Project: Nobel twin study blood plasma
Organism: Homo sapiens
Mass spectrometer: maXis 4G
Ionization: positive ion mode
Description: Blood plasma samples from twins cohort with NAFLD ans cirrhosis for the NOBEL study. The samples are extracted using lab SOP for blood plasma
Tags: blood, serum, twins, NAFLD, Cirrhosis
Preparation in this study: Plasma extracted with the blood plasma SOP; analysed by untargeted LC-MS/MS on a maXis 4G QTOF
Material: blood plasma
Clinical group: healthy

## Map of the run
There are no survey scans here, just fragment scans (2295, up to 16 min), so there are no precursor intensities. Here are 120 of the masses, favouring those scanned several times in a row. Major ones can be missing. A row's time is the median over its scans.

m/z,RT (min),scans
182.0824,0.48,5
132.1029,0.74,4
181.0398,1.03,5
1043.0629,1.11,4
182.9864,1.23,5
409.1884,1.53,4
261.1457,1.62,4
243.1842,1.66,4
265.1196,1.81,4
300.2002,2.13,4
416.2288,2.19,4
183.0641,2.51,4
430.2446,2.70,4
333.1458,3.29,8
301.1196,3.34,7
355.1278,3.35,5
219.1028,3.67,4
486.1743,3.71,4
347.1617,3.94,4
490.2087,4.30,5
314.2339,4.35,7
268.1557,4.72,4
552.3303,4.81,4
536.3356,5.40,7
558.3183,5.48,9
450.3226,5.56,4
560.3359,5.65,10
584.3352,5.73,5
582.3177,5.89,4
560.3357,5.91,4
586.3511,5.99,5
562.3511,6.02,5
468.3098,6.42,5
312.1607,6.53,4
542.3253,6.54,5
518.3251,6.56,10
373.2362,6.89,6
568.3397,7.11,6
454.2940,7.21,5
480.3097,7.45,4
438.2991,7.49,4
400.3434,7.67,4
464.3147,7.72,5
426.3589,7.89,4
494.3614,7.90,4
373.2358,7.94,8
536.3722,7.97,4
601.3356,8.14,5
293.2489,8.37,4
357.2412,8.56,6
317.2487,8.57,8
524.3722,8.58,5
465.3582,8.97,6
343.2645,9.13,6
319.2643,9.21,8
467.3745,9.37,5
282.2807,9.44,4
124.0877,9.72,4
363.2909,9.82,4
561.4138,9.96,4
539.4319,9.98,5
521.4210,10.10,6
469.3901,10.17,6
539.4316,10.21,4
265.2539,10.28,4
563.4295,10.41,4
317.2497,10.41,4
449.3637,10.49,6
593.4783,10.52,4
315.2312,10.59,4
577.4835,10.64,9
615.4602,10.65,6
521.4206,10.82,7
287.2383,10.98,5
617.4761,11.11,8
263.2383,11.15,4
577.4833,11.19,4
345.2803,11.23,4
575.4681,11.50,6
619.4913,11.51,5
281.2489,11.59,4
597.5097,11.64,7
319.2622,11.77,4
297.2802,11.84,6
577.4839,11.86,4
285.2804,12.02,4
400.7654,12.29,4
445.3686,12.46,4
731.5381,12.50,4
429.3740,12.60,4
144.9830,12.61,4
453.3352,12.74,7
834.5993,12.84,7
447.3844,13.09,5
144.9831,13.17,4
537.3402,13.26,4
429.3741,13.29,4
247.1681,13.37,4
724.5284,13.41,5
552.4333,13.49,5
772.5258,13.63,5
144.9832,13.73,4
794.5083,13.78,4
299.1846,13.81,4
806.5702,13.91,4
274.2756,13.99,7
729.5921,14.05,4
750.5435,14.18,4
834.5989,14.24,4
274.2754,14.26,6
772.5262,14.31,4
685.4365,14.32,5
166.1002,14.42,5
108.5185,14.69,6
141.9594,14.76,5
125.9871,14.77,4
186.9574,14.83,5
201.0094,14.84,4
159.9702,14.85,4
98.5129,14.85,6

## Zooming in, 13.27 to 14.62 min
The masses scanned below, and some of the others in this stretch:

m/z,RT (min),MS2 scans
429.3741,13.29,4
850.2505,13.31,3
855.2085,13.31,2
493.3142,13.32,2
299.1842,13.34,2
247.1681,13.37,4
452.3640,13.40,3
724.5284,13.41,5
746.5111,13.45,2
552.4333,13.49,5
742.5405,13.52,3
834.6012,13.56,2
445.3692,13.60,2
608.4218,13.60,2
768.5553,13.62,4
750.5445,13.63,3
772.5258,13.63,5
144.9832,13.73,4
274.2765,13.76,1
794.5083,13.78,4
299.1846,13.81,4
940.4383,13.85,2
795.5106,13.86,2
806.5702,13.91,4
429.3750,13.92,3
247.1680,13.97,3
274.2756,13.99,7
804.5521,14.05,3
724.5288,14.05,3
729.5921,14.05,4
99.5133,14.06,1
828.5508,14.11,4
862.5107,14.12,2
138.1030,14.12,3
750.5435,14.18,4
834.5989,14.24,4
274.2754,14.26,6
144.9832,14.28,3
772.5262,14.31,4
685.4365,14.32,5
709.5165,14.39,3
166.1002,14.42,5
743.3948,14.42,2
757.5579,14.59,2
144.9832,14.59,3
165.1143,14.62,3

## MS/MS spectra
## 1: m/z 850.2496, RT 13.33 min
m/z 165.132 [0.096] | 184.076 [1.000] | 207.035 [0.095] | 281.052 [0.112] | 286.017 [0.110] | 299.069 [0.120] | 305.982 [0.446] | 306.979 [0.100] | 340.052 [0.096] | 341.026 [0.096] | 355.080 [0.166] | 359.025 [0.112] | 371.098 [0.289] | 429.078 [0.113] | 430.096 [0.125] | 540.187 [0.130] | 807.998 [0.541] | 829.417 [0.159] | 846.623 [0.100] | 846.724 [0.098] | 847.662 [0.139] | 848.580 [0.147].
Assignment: Reads as siloxane background ion. A better scan would help confirm this. (p = 0.93)

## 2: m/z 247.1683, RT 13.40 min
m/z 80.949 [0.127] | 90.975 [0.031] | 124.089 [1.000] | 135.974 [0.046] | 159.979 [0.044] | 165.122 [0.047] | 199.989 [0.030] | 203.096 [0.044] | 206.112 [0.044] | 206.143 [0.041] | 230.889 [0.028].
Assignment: The ion is C12H19N6+. A better scan would help confirm this. (p = 0.97).
Annotated peaks: 124.089 C6H10N3+ | 206.143 C10H16N5+ loss of C2H3N

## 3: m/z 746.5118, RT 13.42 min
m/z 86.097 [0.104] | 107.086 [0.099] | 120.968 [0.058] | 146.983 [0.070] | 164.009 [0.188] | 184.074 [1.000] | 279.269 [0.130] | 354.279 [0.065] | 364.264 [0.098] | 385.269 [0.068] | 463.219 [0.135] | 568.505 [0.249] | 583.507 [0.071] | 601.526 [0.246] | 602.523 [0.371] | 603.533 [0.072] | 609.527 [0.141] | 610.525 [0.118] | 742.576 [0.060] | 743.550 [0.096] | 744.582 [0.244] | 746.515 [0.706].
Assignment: Tentative composition C43H73NO7P+. A better scan would help confirm this. (p = 0.80).
Annotated peaks: 86.097 C5H12N+ | 107.086 C8H11+ | 120.968 C2H2O4P+ | 184.074 C5H15NO4P+ | 279.269 C19H35O+ | 601.526 C39H69O4+ | 609.527 C41H69O3+ | 610.525 C40H68NO3+ | 746.515 C43H73NO7P+ (precursor)

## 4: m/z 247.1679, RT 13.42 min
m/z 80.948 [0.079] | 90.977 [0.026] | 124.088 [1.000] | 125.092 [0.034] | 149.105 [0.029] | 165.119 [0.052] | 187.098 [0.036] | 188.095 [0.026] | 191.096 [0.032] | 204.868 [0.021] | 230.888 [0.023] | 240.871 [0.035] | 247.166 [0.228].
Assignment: The ion is C12H19N6+. A better scan would help confirm this. (p = 0.97).
Annotated peaks: 124.088 C6H10N3+ | 247.166 C12H19N6+ (precursor)

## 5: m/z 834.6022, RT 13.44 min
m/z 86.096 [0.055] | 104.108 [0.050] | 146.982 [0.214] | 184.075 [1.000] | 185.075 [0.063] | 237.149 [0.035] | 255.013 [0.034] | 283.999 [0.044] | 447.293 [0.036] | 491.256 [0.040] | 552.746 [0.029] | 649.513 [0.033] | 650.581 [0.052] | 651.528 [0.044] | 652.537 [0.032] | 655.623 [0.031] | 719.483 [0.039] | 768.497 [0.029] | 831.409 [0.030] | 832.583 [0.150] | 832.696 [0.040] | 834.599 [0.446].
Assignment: C48H85NO8P+; most likely C48H84NO8P as [M+H]+. No structure assigned. (p = 0.83). Likely class: Glycerophospholipids.
Annotated peaks: 86.096 C5H12N+ | 104.108 C5H14NO+ | 184.075 C5H15NO4P+ | 283.999 C10H7NO7P+ | 491.256 C27H40O6P+ | 834.599 C48H85NO8P+ (precursor)

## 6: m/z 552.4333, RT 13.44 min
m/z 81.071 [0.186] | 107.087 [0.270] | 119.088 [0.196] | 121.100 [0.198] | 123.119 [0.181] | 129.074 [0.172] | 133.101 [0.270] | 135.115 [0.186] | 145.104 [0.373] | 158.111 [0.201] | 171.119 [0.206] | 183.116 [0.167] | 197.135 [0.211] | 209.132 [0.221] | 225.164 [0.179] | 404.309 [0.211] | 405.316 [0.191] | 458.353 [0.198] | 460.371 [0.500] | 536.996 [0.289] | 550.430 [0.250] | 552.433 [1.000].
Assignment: Low-mass fragments fit 123.119 C9H15+, 107.087 C8H11+, 81.071 C6H9+.

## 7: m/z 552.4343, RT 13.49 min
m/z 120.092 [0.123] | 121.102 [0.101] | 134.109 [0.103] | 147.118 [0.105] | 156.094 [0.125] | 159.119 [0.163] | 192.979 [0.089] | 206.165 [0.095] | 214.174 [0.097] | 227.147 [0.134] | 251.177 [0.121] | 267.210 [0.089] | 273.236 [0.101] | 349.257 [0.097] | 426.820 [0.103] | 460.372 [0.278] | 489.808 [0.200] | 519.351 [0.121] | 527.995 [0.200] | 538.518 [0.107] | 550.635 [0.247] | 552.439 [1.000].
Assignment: Low-mass fragments fit 159.119 C12H15+, 147.118 C11H15+, 121.102 C9H13+.

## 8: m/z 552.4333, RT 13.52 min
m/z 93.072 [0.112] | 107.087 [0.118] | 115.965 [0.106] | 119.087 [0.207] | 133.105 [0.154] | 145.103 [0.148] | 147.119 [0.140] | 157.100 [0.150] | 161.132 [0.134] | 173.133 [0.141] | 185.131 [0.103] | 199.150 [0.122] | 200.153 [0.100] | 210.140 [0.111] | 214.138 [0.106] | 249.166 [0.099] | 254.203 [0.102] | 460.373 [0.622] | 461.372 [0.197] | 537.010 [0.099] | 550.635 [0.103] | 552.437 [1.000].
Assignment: Losses from the precursor: C3H9NO2 to 461.372. Low-mass fragments fit 147.119 C11H15+, 145.103 C11H13+, 119.087 C9H11+, 107.087 C8H11+.

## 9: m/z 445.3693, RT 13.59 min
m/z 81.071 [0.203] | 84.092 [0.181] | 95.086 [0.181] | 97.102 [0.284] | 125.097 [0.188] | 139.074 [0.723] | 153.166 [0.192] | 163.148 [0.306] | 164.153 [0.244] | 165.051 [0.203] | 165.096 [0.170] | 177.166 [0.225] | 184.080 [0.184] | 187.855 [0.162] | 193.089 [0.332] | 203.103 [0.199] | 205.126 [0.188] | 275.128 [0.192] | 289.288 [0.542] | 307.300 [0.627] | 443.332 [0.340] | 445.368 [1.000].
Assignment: Tentative composition C29H49O3+. A better scan would help confirm this.

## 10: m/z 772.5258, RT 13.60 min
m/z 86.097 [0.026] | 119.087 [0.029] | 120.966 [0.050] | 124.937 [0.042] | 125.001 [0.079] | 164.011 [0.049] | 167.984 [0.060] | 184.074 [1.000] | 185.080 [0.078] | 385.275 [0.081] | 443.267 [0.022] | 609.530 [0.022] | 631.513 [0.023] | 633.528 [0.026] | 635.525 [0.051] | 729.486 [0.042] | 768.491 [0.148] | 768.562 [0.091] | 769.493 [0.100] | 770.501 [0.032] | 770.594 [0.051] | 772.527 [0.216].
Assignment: Tentative composition C43H76NNaO7P+. This ion alone may not settle the call. (p = 0.84).
Annotated peaks: 729.486 C41H71NaO7P+ loss of C2H5N | 772.527 C43H76NNaO7P+ (precursor)

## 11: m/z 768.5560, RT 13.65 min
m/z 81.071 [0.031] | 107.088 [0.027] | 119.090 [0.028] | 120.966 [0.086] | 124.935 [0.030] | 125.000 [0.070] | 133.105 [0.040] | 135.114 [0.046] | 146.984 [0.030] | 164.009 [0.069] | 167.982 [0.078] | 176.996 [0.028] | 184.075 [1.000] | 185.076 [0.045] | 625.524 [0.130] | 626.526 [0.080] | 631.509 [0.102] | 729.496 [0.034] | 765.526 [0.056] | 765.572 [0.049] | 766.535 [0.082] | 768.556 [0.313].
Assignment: C43H79NO8P+; most likely C43H78NO8P as [M+H]+. No structure assigned. (p = 0.96). Likely class: Glycerophospholipids.
Annotated peaks: 125.000 C2H6O4P+ | 184.075 C5H15NO4P+ | 626.526 C37H73NO4P+ | 631.509 C36H72O6P+ | 768.556 C43H79NO8P+ (precursor)

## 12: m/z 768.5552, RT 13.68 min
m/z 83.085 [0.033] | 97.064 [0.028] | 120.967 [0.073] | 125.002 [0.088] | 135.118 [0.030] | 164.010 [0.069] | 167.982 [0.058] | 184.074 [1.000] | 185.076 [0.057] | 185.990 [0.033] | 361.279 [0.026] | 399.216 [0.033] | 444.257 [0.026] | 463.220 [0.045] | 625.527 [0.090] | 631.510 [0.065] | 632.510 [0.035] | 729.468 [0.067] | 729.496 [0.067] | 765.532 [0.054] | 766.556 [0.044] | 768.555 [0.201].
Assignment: Tentative composition C43H79NO8P+.
Annotated peaks: 184.074 C5H15NO4P+ | 625.527 C41H69O4+ | 631.510 C36H72O6P+ | 768.555 C43H79NO8P+ (precursor)

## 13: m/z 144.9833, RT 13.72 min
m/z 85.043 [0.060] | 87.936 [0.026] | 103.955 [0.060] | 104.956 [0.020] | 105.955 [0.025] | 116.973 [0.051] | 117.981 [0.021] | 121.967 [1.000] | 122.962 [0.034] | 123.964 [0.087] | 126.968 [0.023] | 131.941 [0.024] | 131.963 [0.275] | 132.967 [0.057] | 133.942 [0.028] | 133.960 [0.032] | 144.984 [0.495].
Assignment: Reads as inorganic or metal-containing ion. (p = 0.80)

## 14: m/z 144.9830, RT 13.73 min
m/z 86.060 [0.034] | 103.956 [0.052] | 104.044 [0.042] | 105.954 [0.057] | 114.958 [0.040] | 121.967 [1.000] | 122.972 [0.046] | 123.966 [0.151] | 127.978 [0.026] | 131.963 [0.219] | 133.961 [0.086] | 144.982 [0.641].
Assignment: Reads as inorganic or metal-containing ion. (p = 0.80)

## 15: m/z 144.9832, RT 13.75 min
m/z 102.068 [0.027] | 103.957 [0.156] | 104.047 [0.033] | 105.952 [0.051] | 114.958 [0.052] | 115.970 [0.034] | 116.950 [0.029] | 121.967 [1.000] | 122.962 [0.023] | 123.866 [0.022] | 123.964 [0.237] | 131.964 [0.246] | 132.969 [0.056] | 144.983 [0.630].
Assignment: Reads as inorganic or metal-containing ion. (p = 0.80)

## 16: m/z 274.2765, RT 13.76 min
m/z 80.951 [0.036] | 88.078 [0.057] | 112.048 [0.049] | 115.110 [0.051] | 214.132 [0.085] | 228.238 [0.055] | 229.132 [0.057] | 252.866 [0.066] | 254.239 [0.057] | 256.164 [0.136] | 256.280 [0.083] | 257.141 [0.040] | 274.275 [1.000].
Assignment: Tentative composition C16H36NO2+. A better scan would help confirm this.

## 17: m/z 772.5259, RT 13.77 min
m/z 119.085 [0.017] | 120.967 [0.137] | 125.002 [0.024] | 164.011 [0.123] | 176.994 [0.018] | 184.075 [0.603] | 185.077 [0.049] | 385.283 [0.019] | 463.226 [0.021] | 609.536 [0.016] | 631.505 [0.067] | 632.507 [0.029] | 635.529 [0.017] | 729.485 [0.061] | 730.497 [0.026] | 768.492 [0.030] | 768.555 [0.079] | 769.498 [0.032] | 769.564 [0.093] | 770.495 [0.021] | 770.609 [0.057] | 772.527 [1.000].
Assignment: Tentative composition C43H76NNaO7P+. (p = 0.76). Likely class: Glycerophospholipids.
Annotated peaks: 729.485 C41H71NaO7P+ loss of C2H5N | 772.527 C43H76NNaO7P+ (precursor)

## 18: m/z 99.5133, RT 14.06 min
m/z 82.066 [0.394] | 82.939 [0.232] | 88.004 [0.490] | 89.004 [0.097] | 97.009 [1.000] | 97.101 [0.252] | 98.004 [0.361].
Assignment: Not annotated.

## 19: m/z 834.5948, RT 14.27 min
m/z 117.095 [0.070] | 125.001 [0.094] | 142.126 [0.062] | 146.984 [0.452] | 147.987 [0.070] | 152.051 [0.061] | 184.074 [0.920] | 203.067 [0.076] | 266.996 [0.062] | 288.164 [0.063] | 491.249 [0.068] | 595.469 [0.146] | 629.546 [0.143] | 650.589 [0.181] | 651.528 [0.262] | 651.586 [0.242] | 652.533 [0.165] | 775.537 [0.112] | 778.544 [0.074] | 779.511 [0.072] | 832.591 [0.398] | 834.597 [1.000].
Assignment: A weak lead: PC 40:7, C48H82NO8P, [M+H]+. What was isolated is the M+2 isotope of that ion. (p = 0.55)

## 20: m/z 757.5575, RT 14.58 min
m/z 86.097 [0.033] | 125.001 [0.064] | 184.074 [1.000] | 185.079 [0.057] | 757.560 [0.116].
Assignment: Likely the lipid PC 34:3 (C42H78NO8P, [M+H]+). What was isolated is the M+1 isotope of that ion. (p = 0.84)

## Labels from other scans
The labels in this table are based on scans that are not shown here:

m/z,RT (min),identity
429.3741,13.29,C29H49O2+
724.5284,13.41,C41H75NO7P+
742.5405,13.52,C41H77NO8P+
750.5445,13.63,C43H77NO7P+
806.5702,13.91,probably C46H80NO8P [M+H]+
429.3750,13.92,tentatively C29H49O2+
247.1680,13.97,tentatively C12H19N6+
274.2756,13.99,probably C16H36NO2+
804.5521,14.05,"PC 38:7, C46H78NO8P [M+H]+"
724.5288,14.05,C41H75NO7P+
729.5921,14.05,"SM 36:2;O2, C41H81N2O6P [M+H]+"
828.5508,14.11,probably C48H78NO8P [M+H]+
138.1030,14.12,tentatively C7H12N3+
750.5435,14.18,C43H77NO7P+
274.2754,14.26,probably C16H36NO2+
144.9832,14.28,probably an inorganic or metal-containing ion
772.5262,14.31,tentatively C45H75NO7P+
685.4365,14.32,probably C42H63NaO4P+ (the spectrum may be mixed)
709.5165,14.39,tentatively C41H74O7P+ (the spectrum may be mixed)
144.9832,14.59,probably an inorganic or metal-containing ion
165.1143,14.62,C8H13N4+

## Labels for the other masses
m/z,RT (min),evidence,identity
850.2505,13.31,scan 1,probably a siloxane background ion
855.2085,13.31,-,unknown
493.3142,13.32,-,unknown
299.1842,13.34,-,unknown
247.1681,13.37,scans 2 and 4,probably C12H19N6+
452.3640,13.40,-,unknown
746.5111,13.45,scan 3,tentatively C43H73NO7P+
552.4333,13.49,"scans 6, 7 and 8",unknown
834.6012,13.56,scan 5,probably C48H84NO8P [M+H]+
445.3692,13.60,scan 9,tentatively C29H49O3+
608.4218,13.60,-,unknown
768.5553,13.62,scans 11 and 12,probably C43H78NO8P [M+H]+
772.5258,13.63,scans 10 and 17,tentatively C43H76NNaO7P+
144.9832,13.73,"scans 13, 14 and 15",probably an inorganic or metal-containing ion
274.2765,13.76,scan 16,tentatively C16H36NO2+
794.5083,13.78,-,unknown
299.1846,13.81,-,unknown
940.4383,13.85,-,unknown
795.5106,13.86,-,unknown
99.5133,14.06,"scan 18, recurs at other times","unknown (perhaps background, or a peak's tail)"
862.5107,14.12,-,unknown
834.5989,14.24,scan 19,perhaps an isotope peak of C48H83NO8P+
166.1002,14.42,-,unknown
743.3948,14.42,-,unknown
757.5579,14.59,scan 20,perhaps an isotope peak of C42H79NO8P+